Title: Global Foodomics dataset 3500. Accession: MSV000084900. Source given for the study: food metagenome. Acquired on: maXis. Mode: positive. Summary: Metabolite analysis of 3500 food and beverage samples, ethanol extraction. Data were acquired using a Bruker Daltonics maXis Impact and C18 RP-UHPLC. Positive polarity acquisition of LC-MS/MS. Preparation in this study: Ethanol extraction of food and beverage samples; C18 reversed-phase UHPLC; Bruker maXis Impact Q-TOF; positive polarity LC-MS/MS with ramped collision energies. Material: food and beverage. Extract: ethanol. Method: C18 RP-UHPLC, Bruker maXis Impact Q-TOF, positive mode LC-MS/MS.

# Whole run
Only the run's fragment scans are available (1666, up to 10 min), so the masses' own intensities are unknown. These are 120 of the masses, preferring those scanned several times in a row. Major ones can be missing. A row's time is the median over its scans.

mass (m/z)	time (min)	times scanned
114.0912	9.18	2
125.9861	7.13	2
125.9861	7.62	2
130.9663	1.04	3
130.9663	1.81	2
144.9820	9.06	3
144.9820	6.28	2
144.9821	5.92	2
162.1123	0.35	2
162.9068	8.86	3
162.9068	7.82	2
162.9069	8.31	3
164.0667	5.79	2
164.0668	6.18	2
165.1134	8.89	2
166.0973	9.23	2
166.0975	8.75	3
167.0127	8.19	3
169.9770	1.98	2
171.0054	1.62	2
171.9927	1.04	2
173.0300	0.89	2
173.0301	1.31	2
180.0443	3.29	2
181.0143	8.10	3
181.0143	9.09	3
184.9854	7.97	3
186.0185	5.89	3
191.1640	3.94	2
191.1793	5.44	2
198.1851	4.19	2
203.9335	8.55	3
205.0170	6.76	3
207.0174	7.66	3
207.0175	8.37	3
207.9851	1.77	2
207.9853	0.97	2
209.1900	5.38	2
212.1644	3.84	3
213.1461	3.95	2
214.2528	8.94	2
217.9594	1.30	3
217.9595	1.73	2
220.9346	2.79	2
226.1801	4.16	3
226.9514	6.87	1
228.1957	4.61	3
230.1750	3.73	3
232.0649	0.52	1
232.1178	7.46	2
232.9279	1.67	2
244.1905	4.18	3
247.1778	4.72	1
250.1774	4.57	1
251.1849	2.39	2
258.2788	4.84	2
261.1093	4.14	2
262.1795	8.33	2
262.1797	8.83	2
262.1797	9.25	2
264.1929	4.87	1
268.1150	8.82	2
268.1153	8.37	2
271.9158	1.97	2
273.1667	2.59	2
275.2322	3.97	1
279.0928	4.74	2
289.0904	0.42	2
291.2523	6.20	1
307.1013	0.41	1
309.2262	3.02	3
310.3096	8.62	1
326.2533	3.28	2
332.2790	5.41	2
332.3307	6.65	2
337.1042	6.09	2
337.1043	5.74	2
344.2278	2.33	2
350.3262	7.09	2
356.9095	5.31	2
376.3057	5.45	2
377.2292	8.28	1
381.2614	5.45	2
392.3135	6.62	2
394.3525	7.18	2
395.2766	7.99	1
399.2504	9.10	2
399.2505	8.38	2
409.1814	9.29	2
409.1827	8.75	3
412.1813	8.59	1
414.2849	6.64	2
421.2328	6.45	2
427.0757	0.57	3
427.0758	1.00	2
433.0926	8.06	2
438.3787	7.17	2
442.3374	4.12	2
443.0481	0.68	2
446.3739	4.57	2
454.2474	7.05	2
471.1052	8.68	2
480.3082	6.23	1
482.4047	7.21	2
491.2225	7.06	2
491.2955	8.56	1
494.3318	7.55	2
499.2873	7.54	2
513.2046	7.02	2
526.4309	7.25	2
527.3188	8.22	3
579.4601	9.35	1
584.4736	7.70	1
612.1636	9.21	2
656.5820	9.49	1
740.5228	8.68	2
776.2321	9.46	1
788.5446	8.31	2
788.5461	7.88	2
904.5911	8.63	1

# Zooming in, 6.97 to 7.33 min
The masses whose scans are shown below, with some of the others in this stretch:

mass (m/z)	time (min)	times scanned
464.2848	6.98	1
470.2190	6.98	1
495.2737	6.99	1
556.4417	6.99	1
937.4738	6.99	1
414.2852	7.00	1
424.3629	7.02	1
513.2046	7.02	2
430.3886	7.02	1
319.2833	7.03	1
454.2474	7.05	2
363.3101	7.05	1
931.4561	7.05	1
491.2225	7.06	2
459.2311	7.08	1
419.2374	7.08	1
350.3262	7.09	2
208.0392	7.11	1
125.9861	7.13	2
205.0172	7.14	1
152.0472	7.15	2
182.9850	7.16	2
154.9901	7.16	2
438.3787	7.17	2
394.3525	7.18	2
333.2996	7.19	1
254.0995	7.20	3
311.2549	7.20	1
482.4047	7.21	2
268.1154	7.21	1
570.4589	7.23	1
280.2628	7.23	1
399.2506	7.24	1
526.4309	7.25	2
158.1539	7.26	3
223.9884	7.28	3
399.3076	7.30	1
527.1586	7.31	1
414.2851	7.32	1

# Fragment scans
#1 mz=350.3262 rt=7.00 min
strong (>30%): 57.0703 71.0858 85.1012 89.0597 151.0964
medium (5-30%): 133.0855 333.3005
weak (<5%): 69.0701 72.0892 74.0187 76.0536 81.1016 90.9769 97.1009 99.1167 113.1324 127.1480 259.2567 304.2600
[M+NH4]+ of C19H40O4; a weak lead is 2-[2-(2-tridecoxyethoxy)ethoxy]ethanol, CCCCCCCCCCCCCOCCOCCOCCO or something close to it. (p = 0.58). Class: Organooxygen compounds.
Assigned peaks:
  333.3005 C19H41O4+
  151.0964 C6H15O4+
  85.1012 C6H13+
  71.0858 C5H11+
  57.0703 C4H9+

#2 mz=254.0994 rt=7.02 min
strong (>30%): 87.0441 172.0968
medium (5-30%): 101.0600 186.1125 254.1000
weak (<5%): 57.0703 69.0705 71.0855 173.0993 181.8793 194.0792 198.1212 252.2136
Tentatively 2-[acetyl(2-acetyloxyethyl)amino]ethyl acetate, CC(=O)OCCN(CCOC(C)=O)C(C)=O (C10H17NO5, [M+Na]+). (p = 0.65). Class: Carboxylic acids and derivatives.
Structure candidates for C10H17NO5 [M+Na]+, most likely first:
  2-[acetyl(2-acetyloxyethyl)amino]ethyl acetate, CC(=O)OCCN(CCOC(C)=O)C(C)=O (0.65)
  other (0.35)
Assigned peaks:
  254.1000 C10H17NNaO5+ precursor
  194.0792 C8H13NNaO3+
  186.1125 C9H16NO3+
  172.0968 C8H14NO3+
  101.0600 C5H9O2+
  87.0441 C4H7O2+

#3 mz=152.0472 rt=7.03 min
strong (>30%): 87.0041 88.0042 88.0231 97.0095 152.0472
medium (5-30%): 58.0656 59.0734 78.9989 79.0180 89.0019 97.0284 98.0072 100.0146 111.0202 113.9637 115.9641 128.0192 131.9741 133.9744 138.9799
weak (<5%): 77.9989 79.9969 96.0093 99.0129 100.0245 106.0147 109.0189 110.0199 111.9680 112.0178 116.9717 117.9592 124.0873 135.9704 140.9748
Small ions: 97.0284 C5H5O2+, 79.0180 C5H3O+, 58.0656 C3H8N+.

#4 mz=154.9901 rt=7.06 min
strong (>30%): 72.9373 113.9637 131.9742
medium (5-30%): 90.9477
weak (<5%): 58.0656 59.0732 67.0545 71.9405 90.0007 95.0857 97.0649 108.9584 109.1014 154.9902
Reads as inorganic or metal-containing ion. (p = 0.80)

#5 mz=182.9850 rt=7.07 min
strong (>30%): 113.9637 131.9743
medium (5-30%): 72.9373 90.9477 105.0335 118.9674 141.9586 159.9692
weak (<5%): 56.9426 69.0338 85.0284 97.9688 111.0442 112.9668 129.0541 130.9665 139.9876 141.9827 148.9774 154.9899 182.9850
Reads as inorganic or metal-containing ion. (p = 0.80)

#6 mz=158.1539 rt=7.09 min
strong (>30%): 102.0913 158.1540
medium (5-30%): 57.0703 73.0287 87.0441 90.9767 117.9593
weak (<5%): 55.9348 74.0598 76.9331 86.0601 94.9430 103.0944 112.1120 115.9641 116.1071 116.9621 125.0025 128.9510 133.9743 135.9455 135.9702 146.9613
Best ion formula, uncertain: C9H20NO+. (p = 0.66).
Assigned peaks:
  158.1540 C9H20NO+ precursor
  102.0913 C5H12NO+
  86.0601 C4H8NO+
  57.0703 C4H9+

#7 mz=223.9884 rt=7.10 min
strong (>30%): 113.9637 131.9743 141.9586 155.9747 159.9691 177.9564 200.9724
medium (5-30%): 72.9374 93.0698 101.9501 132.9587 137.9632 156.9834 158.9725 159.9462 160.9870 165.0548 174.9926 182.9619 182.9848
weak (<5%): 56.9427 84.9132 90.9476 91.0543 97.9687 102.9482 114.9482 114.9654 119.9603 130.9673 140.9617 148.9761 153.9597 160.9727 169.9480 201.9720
Reads as inorganic or metal-containing ion. (p = 0.80)

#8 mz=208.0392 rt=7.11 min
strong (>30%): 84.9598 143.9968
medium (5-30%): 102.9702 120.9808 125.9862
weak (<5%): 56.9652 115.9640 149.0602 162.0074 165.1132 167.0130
Probably not a sample metabolite as such: calcium adduct ion, CaC7H10N3O2+. (p = 0.80)

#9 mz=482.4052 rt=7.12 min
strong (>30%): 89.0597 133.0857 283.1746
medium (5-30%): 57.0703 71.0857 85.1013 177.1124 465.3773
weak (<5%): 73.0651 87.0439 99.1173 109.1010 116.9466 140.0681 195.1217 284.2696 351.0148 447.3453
C25H56NO7+; most likely C25H52O7 as [M+NH4]+. No structure assigned. (p = 0.89). Class: Organooxygen compounds.
Structure candidates for C25H52O7 [M+NH4]+, most likely first:
  CCCCCCCCCCCCCOCCOCCOCCOCCOCCOCCO (0.28)
  CCCCCCCCCCCC(C)OCCOCCOCCOCCOCCOCCO (in silico) (0.06)
  other (0.66)
Assigned peaks:
  465.3773 C25H53O7+
  283.1746 C12H27O7+
  87.0439 C4H7O2+
  85.1013 C6H13+
  71.0857 C5H11+
  57.0703 C4H9+

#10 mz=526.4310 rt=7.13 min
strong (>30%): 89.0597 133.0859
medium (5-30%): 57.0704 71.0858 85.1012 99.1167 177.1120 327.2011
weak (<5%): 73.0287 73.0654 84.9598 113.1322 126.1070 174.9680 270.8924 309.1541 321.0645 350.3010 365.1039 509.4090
[M+NH4]+ of C27H56O8; a weak lead is CCCCCCCCCCCCCOCCOCCOCCOCCOCCOCCOCCO or something close to it. (p = 0.70). Class: Organooxygen compounds.
Assigned peaks:
  327.2011 C14H31O8+
  99.1167 C7H15+
  85.1012 C6H13+
  73.0287 C3H5O2+
  71.0858 C5H11+
  57.0704 C4H9+

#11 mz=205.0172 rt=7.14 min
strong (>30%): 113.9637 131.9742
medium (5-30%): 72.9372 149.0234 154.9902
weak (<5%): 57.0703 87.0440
Reads as inorganic or metal-containing ion. (p = 0.80)

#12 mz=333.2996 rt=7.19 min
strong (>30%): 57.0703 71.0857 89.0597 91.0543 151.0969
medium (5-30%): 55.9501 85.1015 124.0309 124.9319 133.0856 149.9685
[M+H]+ of C19H40O4; a weak lead is 2-[2-(2-tridecoxyethoxy)ethoxy]ethanol, CCCCCCCCCCCCCOCCOCCOCCO or something close to it. (p = 0.62). Class: Organooxygen compounds.
Assigned peaks:
  151.0969 C6H15O4+
  91.0543 C7H7+
  85.1015 C6H13+
  71.0857 C5H11+
  57.0703 C4H9+

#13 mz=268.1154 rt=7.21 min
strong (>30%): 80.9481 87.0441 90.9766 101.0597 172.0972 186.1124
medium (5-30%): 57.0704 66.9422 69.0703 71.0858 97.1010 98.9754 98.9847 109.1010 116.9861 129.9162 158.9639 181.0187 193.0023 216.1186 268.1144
Small ions: 172.0972 C8H14NO3+, 109.1010 C8H13+, 101.0597 C5H9O2+, 97.1010 C7H13+, 87.0441 C4H7O2+, 71.0858 C5H11+, 69.0703 C5H9+, 57.0704 C4H9+.

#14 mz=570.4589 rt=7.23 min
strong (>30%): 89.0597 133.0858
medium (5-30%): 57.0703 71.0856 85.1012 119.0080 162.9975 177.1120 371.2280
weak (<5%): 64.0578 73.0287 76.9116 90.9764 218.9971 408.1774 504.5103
C29H64NO9+; most likely C29H60O9 as [M+NH4]+. No structure assigned. (p = 0.91). Class: Organooxygen compounds.
Structure candidates for C29H60O9 [M+NH4]+, most likely first:
  CCCCCCCCCCCC(C)OCCOCCOCCOCCOCCOCCOCCOCCO (0.26)
  CCCCCCCCCCCCCOCCOCCOCCOCCOCCOCCOCCOCCO (0.14)
  CCCCCCCCCCC(CC)OCCOCCOCCOCCOCCOCCOCCOCCO (in silico) (0.04)
  CCCCCCC(CCCCCC)OCCOCCOCCOCCOCCOCCOCCOCCO (in silico) (0.03)
  other (0.53)
Assigned peaks:
  371.2280 C16H35O9+
  177.1120 C8H17O4+
  133.0858 C6H13O3+
  89.0597 C4H9O2+
  85.1012 C6H13+
  71.0856 C5H11+
  57.0703 C4H9+

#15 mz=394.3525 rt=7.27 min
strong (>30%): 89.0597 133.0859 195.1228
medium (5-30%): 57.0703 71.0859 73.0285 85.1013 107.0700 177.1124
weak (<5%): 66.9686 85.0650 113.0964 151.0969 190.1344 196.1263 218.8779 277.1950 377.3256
C21H48NO5+; most likely C21H44O5 as [M+NH4]+. No structure assigned. (p = 0.98). Class: Organooxygen compounds.
Assigned peaks:
  195.1228 C8H19O5+
  107.0700 C4H11O3+
  85.1013 C6H13+
  73.0285 C3H5O2+
  71.0859 C5H11+
  57.0703 C4H9+

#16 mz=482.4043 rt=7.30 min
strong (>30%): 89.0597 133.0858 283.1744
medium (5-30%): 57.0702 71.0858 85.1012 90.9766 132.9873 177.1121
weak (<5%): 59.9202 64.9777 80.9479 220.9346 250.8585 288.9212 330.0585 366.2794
C25H56NO7+; most likely C25H52O7 as [M+NH4]+. No structure assigned. (p = 0.93). Class: Organooxygen compounds.
Assigned peaks:
  283.1744 C12H27O7+
  85.1012 C6H13+
  71.0858 C5H11+
  57.0702 C4H9+

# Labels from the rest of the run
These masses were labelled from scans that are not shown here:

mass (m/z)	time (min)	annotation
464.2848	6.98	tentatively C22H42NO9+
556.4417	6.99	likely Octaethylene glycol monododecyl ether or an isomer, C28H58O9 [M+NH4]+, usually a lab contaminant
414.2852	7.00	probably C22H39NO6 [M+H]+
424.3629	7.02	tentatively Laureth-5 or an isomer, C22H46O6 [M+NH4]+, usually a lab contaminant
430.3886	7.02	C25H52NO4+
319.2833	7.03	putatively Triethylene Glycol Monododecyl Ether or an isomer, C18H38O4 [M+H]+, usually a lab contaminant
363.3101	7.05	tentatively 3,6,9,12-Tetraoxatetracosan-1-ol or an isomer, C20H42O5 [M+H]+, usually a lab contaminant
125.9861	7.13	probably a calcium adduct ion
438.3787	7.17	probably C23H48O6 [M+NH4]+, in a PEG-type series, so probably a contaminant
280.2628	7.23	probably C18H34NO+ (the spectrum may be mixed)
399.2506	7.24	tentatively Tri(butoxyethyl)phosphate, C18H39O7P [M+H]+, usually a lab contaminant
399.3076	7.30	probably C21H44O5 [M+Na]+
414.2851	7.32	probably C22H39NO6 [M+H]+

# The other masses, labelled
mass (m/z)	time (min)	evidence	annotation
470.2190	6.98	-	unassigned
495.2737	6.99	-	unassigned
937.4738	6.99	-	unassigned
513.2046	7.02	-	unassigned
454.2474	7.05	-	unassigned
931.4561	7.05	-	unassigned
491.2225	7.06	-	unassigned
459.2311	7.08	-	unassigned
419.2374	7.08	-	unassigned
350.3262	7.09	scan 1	tentatively 2-[2-(2-tridecoxyethoxy)ethoxy]ethanol or an isomer, C19H40O4 [M+NH4]+, usually a lab contaminant
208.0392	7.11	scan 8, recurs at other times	probably a calcium adduct ion (perhaps background, or a peak's tail)
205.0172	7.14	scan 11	probably an inorganic or metal-containing ion
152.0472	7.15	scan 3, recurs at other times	unassigned (perhaps background, or a peak's tail)
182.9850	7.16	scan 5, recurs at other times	probably an inorganic or metal-containing ion (perhaps background, or a peak's tail)
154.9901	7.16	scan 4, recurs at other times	probably an inorganic or metal-containing ion (perhaps background, or a peak's tail)
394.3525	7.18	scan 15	probably C21H44O5 [M+NH4]+, in a PEG-type series, so probably a contaminant
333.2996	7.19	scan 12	tentatively 2-[2-(2-tridecoxyethoxy)ethoxy]ethanol or an isomer, C19H40O4 [M+H]+, usually a lab contaminant
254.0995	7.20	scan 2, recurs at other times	tentatively 2-[acetyl(2-acetyloxyethyl)amino]ethyl acetate, C10H17NO5 [M+Na]+, usually a lab contaminant (perhaps background, or a peak's tail)
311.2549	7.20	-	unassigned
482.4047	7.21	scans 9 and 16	probably C25H52O7 [M+NH4]+, in a PEG-type series, so probably a contaminant
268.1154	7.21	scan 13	unassigned
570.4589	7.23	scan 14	probably C29H60O9 [M+NH4]+, in a PEG-type series, so probably a contaminant
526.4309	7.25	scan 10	tentatively CCCCCCCCCCCCCOCCOCCOCCOCCOCCOCCOCCO or an isomer, C27H56O8 [M+NH4]+, usually a lab contaminant
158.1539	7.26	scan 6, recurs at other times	tentatively C9H20NO+ (perhaps background, or a peak's tail)
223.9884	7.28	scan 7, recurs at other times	probably an inorganic or metal-containing ion (perhaps background, or a peak's tail)
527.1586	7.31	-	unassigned